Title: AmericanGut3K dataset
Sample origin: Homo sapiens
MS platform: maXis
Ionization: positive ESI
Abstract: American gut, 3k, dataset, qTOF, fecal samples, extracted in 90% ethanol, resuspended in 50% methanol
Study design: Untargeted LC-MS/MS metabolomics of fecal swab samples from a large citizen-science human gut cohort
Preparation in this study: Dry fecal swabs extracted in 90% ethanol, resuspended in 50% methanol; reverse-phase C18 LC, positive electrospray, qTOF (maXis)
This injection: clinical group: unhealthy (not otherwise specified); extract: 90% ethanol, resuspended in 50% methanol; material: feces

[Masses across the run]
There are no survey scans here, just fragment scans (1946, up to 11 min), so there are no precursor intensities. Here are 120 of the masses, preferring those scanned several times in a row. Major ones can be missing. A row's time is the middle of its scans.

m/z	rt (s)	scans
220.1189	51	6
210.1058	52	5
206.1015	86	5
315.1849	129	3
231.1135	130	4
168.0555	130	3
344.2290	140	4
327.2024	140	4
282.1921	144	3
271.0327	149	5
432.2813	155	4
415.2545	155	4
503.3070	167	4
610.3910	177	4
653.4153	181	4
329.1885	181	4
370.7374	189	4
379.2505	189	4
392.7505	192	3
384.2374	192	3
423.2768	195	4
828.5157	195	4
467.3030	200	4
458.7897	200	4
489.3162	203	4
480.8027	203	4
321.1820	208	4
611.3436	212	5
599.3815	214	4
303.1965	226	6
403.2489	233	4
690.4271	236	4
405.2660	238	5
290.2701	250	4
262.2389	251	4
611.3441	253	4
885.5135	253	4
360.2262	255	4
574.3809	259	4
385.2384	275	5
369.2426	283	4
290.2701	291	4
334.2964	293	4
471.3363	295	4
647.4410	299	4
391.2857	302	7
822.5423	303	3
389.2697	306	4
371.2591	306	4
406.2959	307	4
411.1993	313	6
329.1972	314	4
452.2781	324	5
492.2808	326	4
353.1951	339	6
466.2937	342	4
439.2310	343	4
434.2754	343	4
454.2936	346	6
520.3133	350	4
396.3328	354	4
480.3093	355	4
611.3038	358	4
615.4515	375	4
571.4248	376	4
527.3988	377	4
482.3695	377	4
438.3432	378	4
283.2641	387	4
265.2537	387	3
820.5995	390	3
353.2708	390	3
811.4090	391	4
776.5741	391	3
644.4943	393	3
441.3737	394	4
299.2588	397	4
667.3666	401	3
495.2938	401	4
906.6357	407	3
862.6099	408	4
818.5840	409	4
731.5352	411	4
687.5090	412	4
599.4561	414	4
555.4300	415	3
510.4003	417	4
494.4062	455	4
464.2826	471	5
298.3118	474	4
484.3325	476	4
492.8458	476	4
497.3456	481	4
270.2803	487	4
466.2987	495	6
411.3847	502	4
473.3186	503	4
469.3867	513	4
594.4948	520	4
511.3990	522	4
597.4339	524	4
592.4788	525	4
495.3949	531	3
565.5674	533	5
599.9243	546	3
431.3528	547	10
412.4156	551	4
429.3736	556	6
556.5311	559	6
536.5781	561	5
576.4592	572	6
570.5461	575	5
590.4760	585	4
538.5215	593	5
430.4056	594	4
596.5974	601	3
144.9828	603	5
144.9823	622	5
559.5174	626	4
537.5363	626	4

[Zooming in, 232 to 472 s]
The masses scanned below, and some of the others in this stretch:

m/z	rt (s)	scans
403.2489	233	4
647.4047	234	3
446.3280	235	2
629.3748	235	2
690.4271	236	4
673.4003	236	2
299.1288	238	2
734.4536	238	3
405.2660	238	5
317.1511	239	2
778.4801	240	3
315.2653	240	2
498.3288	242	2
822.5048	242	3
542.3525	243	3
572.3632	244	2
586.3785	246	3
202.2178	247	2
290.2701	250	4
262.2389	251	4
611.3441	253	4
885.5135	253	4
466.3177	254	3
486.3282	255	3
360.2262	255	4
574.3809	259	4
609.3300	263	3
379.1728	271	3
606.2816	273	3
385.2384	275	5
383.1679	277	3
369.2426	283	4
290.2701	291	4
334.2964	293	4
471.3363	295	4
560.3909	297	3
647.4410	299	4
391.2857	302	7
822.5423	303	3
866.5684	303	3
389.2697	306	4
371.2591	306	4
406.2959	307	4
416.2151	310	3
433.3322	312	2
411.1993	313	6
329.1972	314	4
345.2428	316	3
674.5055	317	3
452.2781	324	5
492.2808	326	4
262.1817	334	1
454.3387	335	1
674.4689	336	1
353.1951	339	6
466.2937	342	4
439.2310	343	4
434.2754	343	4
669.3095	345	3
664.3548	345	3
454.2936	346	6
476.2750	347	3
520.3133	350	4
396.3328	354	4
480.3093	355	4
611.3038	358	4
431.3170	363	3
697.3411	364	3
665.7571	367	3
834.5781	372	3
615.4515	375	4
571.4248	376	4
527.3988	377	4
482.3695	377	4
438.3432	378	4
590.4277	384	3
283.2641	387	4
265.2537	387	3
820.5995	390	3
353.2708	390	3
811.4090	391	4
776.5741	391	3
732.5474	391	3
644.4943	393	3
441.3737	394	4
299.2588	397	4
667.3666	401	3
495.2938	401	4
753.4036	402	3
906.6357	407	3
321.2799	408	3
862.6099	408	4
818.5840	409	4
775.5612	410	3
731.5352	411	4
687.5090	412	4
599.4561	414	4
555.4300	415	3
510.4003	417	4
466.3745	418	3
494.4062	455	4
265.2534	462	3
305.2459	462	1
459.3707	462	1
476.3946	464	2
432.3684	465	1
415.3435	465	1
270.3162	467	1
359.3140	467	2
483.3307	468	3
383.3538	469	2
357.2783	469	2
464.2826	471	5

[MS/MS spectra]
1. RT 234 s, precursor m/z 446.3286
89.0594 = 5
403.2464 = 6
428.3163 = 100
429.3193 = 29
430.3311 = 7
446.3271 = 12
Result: Composition C27H44NO4+; not identified further. This scan alone may not settle the call.
Fragment ions: 428.3163: C27H42NO3+ (H2O lost); 446.3271: precursor

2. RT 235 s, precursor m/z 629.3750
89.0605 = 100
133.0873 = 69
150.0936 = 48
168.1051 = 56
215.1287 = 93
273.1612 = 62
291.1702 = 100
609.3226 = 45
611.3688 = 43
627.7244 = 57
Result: Best ion formula, uncertain: C29H57O14+. This scan alone may not settle the call. Some main peaks are unassigned, so the spectrum may be mixed.

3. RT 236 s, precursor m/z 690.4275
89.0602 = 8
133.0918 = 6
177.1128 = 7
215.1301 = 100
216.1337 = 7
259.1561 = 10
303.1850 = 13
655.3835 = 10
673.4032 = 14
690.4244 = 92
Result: Precursor loses NH3 to 673.4032. Low-mass fragments fit 89.0602 C4H9O2+. Ranked ion formulas (unconfirmed): C35H61N3NaO9+ 0.22.

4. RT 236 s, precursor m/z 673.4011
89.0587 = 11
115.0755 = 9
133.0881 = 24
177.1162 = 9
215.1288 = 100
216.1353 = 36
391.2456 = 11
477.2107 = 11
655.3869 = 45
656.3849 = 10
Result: Best ion formula, uncertain: C31H61O15+. This scan alone may not settle the call.
Fragment ions: 115.0755: C6H11O2+; 215.1288: C11H19O4+

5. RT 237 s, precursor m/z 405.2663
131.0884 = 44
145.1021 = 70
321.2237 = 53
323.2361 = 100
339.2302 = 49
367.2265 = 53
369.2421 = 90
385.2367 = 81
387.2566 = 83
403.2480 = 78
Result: Composition C24H37O5+; not identified further. This scan alone may not settle the call.

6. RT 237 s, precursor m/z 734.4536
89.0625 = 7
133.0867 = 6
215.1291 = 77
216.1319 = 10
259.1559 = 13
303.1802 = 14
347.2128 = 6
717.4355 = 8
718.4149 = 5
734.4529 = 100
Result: Likely formula C33H64O16 ([M+NH4]+, ion C33H68NO16+).
Fragment ions: 215.1291: C11H19O4+; 259.1559: C13H23O5+; 303.1802: C15H27O6+; 734.4529: precursor

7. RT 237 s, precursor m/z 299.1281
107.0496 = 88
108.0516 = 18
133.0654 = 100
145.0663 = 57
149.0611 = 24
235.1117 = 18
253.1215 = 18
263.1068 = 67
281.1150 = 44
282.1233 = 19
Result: Tentatively Enterolactone, O=C1OCC(Cc2cccc(O)c2)C1Cc1cccc(O)c1 (C18H18O4, [M+H]+). Likely class: Furanoid lignans.
Fragment ions: 107.0496: C7H7O+; 133.0654: C9H9O+; 145.0663: C10H9O+; 149.0611: C9H9O2+; 235.1117: C17H15O+ (CH2O2 + H2O lost); 263.1068: C18H15O2+ (2 H2O lost)
Chance of each structure for C18H18O4 [M+H]+: Enterolactone, O=C1OCC(Cc2cccc(O)c2)C1Cc1cccc(O)c1, p=0.58; 3,4-bis[(4-hydroxyphenyl)methyl]oxolan-2-one, O=C1OCC(Cc2ccc(O)cc2)C1Cc1ccc(O)cc1, p=0.03; other, p=0.39

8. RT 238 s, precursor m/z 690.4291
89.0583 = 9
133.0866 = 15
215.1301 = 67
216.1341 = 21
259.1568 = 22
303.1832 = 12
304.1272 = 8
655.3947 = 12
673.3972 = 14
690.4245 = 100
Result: Best ion formula, uncertain: C31H64NO15+. This ion alone may not settle the call.
Fragment ions: 215.1301: C14H17NO+•; 259.1568: C16H21NO2+•; 303.1832: C15H27O6+; 304.1272: C24H16+•; 655.3947: C31H59O14+ (H2O + NH3 lost); 690.4245: precursor

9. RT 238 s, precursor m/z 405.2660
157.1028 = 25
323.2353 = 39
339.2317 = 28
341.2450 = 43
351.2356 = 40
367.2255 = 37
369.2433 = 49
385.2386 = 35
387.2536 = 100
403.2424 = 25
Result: Best ion formula, uncertain: C24H37O5+. This scan alone may not settle the call.

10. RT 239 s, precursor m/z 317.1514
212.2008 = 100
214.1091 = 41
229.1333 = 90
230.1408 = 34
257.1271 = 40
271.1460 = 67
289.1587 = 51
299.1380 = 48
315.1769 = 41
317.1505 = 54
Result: Best ion formula, uncertain: C17H21N2O4+. This scan alone may not settle the call.

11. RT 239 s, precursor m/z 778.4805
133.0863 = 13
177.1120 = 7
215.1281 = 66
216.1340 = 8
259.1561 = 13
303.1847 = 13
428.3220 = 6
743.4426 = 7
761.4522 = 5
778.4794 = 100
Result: Likely formula C35H68O17 ([M+NH4]+, ion C35H72NO17+). This scan alone may not settle the call.
Fragment ions: 177.1120: C8H17O4+; 215.1281: C11H19O4+; 259.1561: C13H23O5+; 303.1847: C18H25NO3+•; 743.4426: C35H67O16+ (H2O + NH3 lost); 761.4522: C35H69O17+ (NH3 lost); 778.4794: precursor
Chance of each structure for C35H68O17 [M+NH4]+: O=C(O)CCCCCCCC(=O)OCCOCCOCCOCCOCCOCCOCCOCCOCCOCCOCCOCCOCCO (in silico), p=0.18; other, p=0.82

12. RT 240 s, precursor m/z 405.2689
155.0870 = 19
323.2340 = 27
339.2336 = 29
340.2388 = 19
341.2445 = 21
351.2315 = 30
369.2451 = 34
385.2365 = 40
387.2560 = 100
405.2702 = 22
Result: Low-mass fragments fit 155.0870 C12H11+.

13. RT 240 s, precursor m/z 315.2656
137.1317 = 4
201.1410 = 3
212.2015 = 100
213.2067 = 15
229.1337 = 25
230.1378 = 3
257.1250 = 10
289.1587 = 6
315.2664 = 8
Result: Tentatively 2-[3-(decanoylamino)propyl-dimethylazaniumyl]acetate, CCCCCCCCCC(=O)NCCC[N+](C)(C)CC(=O)[O-] (C17H34N2O3, [M+H]+).
Fragment ions: 212.2015: C13H26NO+; 315.2664: precursor
Chance of each structure for C17H34N2O3 [M+H]+: 2-[3-(decanoylamino)propyl-dimethylazaniumyl]acetate, CCCCCCCCCC(=O)NCCC[N+](C)(C)CC(=O)[O-], p=0.66; other, p=0.34

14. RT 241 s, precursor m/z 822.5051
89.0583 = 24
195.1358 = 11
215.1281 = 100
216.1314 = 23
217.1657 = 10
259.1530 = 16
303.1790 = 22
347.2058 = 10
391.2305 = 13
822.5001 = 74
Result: Unknown.

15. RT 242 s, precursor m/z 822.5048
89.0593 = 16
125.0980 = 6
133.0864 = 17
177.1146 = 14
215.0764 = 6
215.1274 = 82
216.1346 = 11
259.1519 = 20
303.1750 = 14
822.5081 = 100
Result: Likely formula C37H72O18 ([M+NH4]+, ion C37H76NO18+). This scan alone may not settle the call.
Fragment ions: 89.0593: C4H9O2+; 177.1146: C11H15NO+•; 215.0764: C6H15O8+; 215.1274: C11H19O4+; 303.1750: C22H23O+; 822.5081: precursor
Chance of each structure for C37H72O18 [M+NH4]+: O=C(O)CCCCCCCC(=O)OCCOCCOCCOCCOCCOCCOCCOCCOCCOCCOCCOCCOCCOCCO (in silico), p=0.16; other, p=0.84

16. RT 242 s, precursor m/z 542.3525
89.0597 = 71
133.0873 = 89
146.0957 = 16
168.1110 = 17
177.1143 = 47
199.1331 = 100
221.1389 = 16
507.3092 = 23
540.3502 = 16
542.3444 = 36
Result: Best ion formula, uncertain: C25H52NO11+. This scan alone may not settle the call.
Fragment ions: 89.0597: C4H9O2+; 199.1331: C11H19O3+; 221.1389: C10H21O5+

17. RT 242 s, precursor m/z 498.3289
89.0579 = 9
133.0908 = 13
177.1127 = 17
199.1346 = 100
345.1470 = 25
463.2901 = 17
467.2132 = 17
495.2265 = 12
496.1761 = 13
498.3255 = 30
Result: Best ion formula, uncertain: C23H48NO10+. This scan alone may not settle the call.
Fragment ions: 177.1127: C8H17O4+; 199.1346: C11H19O3+; 463.2901: C23H43O9+ (H2O + NH3 lost); 498.3255: precursor

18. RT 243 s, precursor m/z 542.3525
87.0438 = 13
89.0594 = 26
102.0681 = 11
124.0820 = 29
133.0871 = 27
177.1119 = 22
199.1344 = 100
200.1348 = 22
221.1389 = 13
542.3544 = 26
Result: Best ion formula, uncertain: C25H52NO11+. This scan alone may not settle the call.
Fragment ions: 87.0438: C4H7O2+; 89.0594: C4H9O2+; 177.1119: C8H17O4+; 199.1344: C11H19O3+; 221.1389: C10H21O5+; 542.3544: precursor

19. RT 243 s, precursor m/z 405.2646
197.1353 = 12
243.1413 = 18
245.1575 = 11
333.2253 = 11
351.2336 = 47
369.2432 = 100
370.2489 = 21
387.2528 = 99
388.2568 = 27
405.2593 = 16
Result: Likely formula C24H36O5 ([M+H]+, ion C24H37O5+). Likely class: Steroids and steroid derivatives.
Fragment ions: 351.2336: C24H31O2+ (3 H2O lost); 369.2432: C24H33O3+ (2 H2O lost); 387.2528: C24H35O4+ (H2O lost)
Chance of each structure for C24H36O5 [M+H]+: 7beta-hydroxy-3,12-dioxo-5beta-cholan-24-oate, CC(CCC(=O)O)C1CCC2C3C(O)CC4CC(=O)CCC4(C)C3CC(=O)C12C, p=0.19; 3alpha-Hydroxy-1,7-dioxo-5beta-cholan-24-oic Acid, CC(CCC(=O)O)C1CCC2C3C(=O)CC4CC(O)CC(=O)C4(C)C3CCC12C, p=0.05; 6,7-diketolithocholic acid, CC(CCC(=O)O)C1CCC2C3C(=O)C(=O)C4CC(O)CCC4(C)C3CCC12C, p=0.05; 2beta,3beta-Dihydroxy-6-oxo-5alpha-chol-7-en-24-oic acid, CC(CCC(=O)O)C1CCC2C3=CC(=O)C4CC(O)C(O)CC4(C)C3CCC21C, p=0.03; other, p=0.68

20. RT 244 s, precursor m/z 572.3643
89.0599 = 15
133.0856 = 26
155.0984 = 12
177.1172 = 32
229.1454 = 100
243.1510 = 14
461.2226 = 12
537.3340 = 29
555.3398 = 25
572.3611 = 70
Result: Precursor loses NH3 to 555.3398. Low-mass fragments fit 89.0599 C4H9O2+. Commonly read as 89.0599 (polyethylene glycol unit), though other structures fit.

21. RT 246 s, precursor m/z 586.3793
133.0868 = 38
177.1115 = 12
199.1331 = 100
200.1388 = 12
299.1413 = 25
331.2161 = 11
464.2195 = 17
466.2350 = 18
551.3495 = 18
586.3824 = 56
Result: Likely formula C27H52O12 ([M+NH4]+, ion C27H56NO12+). This scan alone may not settle the call.
Fragment ions: 199.1331: C11H19O3+; 586.3824: precursor

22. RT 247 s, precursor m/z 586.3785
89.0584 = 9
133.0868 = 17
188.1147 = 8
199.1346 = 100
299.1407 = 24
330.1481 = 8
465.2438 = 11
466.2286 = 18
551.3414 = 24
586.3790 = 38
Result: Likely formula C27H52O12 ([M+NH4]+, ion C27H56NO12+). This scan alone may not settle the call.
Fragment ions: 199.1346: C11H19O3+; 551.3414: C27H51O11+ (H2O + NH3 lost); 586.3790: precursor

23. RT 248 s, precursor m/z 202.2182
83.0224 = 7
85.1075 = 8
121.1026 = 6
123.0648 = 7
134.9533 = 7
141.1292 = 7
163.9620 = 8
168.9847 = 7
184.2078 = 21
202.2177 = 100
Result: Precursor loses H2O to 184.2078.

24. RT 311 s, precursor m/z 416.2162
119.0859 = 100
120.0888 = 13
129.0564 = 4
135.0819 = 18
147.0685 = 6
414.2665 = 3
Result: Low-mass fragments fit 135.0819 C9H11O+, 119.0859 C9H11+.

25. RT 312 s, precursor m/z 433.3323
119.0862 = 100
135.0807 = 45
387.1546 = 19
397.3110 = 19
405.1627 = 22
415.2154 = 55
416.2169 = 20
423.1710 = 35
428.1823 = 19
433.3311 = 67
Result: Best ion formula, uncertain: C27H45O4+.

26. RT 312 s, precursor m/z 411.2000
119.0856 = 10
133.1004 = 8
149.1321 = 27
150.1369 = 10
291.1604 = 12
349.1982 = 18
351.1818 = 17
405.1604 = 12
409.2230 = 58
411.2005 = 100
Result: Best ion formula, uncertain: C19H32NaO8+. This scan alone may not settle the call.

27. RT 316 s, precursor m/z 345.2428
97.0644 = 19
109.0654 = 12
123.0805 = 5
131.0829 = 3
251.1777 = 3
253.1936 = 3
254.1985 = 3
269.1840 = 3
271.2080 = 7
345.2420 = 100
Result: [M+H]+ of C22H32O3; a weak lead is Testosterone propionate, CCC(=O)OC1CCC2C3CCC4=CC(=O)CCC4(C)C3CCC12C or something close to it. Likely class: Steroids and steroid derivatives.
Fragment ions: 97.0644: C6H9O+; 109.0654: C7H9O+; 123.0805: C8H11O+; 271.2080: C19H27O+ (C3H6O2 lost); 345.2420: precursor
Chance of each structure for C22H32O3 [M+H]+: Testosterone propionate, CCC(=O)OC1CCC2C3CCC4=CC(=O)CCC4(C)C3CCC12C, p=0.26; 3-oxo-23,24-bisnor-4-cholenoate, CC(C(=O)O)C1CCC2C3CCC4=CC(=O)CCC4(C)C3CCC12C, p=0.10; CC12CCC(=O)C=C1CCC1C2CCC2(C)C(C(=O)CCO)CCC12, p=0.04; CC12CCC(=O)C=C1CCC1C2CCC2(C)C(C=C(O)CO)CCC12, p=0.03; other, p=0.57

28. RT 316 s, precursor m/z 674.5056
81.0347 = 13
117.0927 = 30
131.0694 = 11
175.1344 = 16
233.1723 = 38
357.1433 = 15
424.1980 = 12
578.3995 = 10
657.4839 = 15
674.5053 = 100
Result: Composition C33H72NO12+; not identified further. This scan alone may not settle the call.

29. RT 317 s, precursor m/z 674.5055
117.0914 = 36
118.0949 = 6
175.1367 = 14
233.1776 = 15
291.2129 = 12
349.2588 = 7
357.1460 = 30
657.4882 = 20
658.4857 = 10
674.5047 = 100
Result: Composition C33H72NO12+; not identified further. This scan alone may not settle the call.

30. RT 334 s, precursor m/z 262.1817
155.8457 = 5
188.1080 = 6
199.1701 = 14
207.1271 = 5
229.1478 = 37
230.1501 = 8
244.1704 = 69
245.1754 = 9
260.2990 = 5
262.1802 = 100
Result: Likely formula C16H23NO2 ([M+H]+, ion C16H24NO2+).
Fragment ions: 188.1080: C12H14NO+ (C4H10O lost); 229.1478: C15H19NO+•; 244.1704: C16H22NO+ (H2O lost); 262.1802: precursor

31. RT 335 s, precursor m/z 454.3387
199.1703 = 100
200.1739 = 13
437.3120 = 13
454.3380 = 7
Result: Likely CCCCCCCCCC(=O)OCCOCCOCCOCCOCCOCCO (C22H44O8, [M+NH4]+). Likely class: Fatty Acyls.
Fragment ions: 199.1703: C12H23O2+ from *CCOC(=O)CCCCCCCCC; 437.3120: C22H45O8+ (NH3 lost); 454.3380: precursor
Chance of each structure for C22H44O8 [M+NH4]+: CCCCCCCCCC(=O)OCCOCCOCCOCCOCCOCCO, p=0.77; other, p=0.23

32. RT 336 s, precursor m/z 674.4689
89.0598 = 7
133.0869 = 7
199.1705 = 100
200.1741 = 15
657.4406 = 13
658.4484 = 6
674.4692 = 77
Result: Likely CCCCCCCCCC(=O)OCCOCCOCCOCCOCCOCCOCCOCCOCCOCCOCCO (C32H64O13, [M+NH4]+). Likely class: Fatty Acyls.
Fragment ions: 89.0598: C4H9O2+ from *CCOCCO; 199.1705: C12H23O2+ from *CCOC(=O)CCCCCCCCC; 657.4406: C32H65O13+ (NH3 lost); 674.4692: precursor
Chance of each structure for C32H64O13 [M+NH4]+: CCCCCCCCCC(=O)OCCOCCOCCOCCOCCOCCOCCOCCOCCOCCOCCO, p=0.76; other, p=0.24

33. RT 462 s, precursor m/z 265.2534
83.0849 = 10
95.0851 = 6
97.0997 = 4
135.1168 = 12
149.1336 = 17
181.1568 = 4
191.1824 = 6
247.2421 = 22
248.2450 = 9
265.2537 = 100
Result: Composition C18H33O+; not identified further. This scan alone may not settle the call.
Fragment ions: 83.0849: C6H11+; 95.0851: C7H11+; 135.1168: C10H15+; 149.1336: C11H17+; 247.2421: C18H31+ (H2O lost)

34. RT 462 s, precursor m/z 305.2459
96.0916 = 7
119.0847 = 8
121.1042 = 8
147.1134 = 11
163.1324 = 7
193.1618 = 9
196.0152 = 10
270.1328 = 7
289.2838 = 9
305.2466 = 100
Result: Composition C18H34NaO2+; not identified further. This ion alone may not settle the call.

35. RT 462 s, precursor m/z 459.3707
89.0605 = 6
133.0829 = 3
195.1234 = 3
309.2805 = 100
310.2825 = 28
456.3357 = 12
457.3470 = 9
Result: A weak lead: FA 18:1 ester of tetraethylene glycol, C26H50O6, [M+H]+. This scan alone may not settle the call.
Fragment ions: 309.2805: C20H37O2+

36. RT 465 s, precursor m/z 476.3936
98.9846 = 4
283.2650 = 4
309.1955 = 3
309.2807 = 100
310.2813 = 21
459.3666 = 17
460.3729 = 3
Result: Elutes with scan 35, and the two masses fit one molecule, C26H50O6, as [M+H]+ there and [M+NH4]+ here. So this ion is probably C26H54NO6+.

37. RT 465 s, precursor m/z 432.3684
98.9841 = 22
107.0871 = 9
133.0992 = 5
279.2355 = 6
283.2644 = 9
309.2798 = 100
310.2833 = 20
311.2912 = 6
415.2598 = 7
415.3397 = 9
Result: Best ion formula, uncertain: C24H50NO5+. Some main peaks are unassigned, so the spectrum may be mixed.

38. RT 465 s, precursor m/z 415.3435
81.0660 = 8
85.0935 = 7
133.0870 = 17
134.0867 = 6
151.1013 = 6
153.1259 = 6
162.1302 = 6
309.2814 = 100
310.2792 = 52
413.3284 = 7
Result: Best ion formula, uncertain: C24H47O5+.
Fragment ions: 309.2814: C20H37O2+
Chance of each structure for C24H46O5 [M+H]+: 2-[2-(2-hydroxyethoxy)ethoxy]ethyl (Z)-octadec-9-enoate, CCCCCCCCC=CCCCCCCCC(=O)OCCOCCOCCO, p=0.38; other, p=0.62

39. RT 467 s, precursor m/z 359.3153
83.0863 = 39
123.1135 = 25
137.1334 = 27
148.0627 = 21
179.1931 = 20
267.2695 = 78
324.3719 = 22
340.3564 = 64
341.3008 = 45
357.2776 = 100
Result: Best ion formula, uncertain: C21H43O4+.

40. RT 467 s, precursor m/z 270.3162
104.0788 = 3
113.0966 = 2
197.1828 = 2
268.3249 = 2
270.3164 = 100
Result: Best ion formula, uncertain: C18H40N+.

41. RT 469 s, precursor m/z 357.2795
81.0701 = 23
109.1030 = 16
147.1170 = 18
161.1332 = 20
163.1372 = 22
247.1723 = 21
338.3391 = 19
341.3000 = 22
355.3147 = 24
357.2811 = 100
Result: Best ion formula, uncertain: C24H37O2+. This scan alone may not settle the call. Some main peaks are unassigned, so the spectrum may be mixed.

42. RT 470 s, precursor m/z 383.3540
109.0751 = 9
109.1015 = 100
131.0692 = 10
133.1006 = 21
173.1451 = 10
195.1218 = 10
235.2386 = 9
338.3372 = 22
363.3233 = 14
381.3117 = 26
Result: Likely formula C24H46O3 ([M+H]+, ion C24H47O3+). This scan alone may not settle the call.
Fragment ions: 109.1015: C8H13+

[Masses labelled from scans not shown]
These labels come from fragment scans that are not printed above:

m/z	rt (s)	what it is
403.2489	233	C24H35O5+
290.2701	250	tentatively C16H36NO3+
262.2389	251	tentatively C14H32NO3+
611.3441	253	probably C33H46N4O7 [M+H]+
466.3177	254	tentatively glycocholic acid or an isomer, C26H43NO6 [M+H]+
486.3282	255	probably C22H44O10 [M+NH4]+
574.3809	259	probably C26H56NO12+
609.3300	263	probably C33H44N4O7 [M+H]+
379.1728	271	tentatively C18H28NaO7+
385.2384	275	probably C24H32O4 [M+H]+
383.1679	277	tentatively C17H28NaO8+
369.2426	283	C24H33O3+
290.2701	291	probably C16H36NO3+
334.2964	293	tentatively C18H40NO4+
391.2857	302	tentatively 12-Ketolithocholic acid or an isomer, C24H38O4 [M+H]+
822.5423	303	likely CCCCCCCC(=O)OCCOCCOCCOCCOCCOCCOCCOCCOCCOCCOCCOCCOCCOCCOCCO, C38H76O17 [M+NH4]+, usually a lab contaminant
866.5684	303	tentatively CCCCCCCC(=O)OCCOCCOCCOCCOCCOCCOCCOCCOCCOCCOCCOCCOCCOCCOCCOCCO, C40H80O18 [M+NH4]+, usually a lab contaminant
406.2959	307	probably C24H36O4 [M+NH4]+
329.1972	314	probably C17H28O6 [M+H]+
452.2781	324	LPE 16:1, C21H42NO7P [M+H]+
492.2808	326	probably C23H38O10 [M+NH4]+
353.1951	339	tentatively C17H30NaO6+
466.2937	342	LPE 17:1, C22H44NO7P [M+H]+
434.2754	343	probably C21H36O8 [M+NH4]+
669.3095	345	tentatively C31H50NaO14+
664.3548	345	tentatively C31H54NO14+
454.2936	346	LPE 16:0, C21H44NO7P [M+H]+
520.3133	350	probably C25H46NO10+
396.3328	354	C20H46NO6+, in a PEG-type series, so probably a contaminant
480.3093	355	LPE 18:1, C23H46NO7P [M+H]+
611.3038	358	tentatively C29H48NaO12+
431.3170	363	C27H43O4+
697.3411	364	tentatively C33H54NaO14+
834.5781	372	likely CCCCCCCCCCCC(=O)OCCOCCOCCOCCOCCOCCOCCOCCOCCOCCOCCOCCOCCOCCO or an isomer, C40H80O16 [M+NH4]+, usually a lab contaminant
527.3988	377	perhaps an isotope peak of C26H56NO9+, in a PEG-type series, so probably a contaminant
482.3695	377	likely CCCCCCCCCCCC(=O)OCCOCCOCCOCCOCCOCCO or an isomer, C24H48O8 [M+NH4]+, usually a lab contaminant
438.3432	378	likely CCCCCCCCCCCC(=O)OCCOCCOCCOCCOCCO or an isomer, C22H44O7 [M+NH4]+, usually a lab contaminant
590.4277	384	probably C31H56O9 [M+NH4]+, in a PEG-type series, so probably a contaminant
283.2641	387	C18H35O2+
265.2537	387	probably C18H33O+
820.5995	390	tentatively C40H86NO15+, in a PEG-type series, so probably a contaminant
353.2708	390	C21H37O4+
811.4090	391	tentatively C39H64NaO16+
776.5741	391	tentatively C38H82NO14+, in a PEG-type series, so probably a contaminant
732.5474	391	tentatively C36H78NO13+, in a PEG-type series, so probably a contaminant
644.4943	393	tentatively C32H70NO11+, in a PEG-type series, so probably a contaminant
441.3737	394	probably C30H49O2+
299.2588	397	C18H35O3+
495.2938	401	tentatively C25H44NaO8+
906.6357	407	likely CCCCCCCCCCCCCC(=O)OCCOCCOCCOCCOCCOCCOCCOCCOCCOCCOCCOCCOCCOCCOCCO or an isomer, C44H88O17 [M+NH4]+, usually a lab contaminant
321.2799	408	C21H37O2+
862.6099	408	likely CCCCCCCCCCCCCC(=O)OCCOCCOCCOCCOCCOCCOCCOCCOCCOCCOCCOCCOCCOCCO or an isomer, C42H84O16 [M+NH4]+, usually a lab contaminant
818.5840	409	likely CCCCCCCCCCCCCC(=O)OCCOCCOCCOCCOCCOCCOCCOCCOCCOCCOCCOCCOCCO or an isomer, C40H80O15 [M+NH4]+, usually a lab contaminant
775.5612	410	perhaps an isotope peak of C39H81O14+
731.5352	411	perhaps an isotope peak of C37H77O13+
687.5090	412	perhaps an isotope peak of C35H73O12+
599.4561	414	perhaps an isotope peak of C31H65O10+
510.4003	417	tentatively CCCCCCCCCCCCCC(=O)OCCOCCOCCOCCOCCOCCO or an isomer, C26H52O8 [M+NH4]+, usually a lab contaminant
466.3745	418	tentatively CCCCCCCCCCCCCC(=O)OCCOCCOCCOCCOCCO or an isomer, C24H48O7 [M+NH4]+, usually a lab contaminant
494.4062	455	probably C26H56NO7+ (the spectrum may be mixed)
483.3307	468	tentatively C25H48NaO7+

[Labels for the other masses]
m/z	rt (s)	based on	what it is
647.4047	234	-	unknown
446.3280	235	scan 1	probably C27H44NO4+
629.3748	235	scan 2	tentatively C29H57O14+ (the spectrum may be mixed)
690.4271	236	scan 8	tentatively C31H64NO15+
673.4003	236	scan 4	tentatively C31H61O15+
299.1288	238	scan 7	tentatively Enterolactone, C18H18O4 [M+H]+
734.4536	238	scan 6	probably C33H64O16 [M+NH4]+
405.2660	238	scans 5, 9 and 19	probably C24H36O5 [M+H]+
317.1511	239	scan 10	tentatively C17H21N2O4+
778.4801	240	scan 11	probably C35H68O17 [M+NH4]+
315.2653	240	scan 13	tentatively 2-[3-(decanoylamino)propyl-dimethylazaniumyl]acetate, C17H34N2O3 [M+H]+, usually a lab contaminant
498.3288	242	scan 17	tentatively C23H48NO10+, in a PEG-type series, so probably a contaminant
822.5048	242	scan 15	probably C37H72O18 [M+NH4]+
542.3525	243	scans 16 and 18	tentatively C25H52NO11+, in a PEG-type series, so probably a contaminant
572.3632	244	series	likely an ethoxylated polymer, one of a series 44.026 Da apart in neutral mass
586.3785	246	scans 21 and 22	probably C27H52O12 [M+NH4]+, in a PEG-type series, so probably a contaminant
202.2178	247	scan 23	unknown
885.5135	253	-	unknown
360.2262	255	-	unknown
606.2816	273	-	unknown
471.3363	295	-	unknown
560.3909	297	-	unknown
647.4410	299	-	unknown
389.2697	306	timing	probably [M+H]+ of the molecule that gives 406.2959 (C24H36O4)
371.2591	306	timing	probably [M+H-H2O]+ of the molecule that gives 406.2959 (C24H36O4)
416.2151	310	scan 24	unknown
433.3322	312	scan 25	tentatively C27H45O4+
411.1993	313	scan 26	tentatively C19H32NaO8+
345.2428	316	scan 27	tentatively Testosterone propionate or an isomer, C22H32O3 [M+H]+
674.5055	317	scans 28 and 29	probably C33H72NO12+
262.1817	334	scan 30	probably C16H23NO2 [M+H]+
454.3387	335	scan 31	likely CCCCCCCCCC(=O)OCCOCCOCCOCCOCCOCCO, C22H44O8 [M+NH4]+, usually a lab contaminant
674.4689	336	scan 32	likely CCCCCCCCCC(=O)OCCOCCOCCOCCOCCOCCOCCOCCOCCOCCOCCO, C32H64O13 [M+NH4]+, usually a lab contaminant
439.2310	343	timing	probably [M+Na]+ of the molecule that gives 434.2754 (C21H36O8)
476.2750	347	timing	probably [M+Na]+ of the molecule that gives 454.2936 (LPE 16:0)
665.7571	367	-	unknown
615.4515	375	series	likely an ethoxylated polymer, one of a series 44.026 Da apart in neutral mass
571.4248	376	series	likely an ethoxylated polymer, one of a series 44.026 Da apart in neutral mass
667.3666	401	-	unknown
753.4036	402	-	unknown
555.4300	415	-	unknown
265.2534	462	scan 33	probably C18H33O+
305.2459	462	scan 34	probably C18H34NaO2+
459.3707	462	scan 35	tentatively FA 18:1 ester of tetraethylene glycol, C26H50O6 [M+H]+, usually a lab contaminant
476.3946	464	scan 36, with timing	probably [M+NH4]+ of the molecule that gives 459.3707 (tentatively FA 18:1 ester of tetraethylene glycol), usually a lab contaminant
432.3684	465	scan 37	tentatively C24H50NO5+ (the spectrum may be mixed)
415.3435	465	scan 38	tentatively C24H47O5+
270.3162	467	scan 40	tentatively C18H40N+
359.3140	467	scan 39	tentatively C21H43O4+
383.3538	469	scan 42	probably C24H46O3 [M+H]+
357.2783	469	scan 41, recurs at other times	tentatively C24H37O2+ (the spectrum may be mixed) (perhaps background, or a peak's tail)
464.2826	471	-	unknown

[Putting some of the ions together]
- At 307 s, 3 masses probably come from one molecule, C24H36O4: 406.2959 [M+NH4]+, 389.2697 [M+H]+ and 371.2591 [M+H-H2O]+.
- At 343 s, 2 masses probably come from one molecule, C21H36O8: 434.2754 [M+NH4]+ and 439.2310 [M+Na]+.
- At 346 s, 2 masses probably come from one molecule, LPE 16:0 (C21H44NO7P): 454.2936 [M+H]+ and 476.2750 [M+Na]+.
- At 462 s, 2 masses probably come from one molecule, tentatively FA 18:1 ester of tetraethylene glycol (C26H50O6), usually a lab contaminant: 459.3707 [M+H]+ and 476.3946 [M+NH4]+.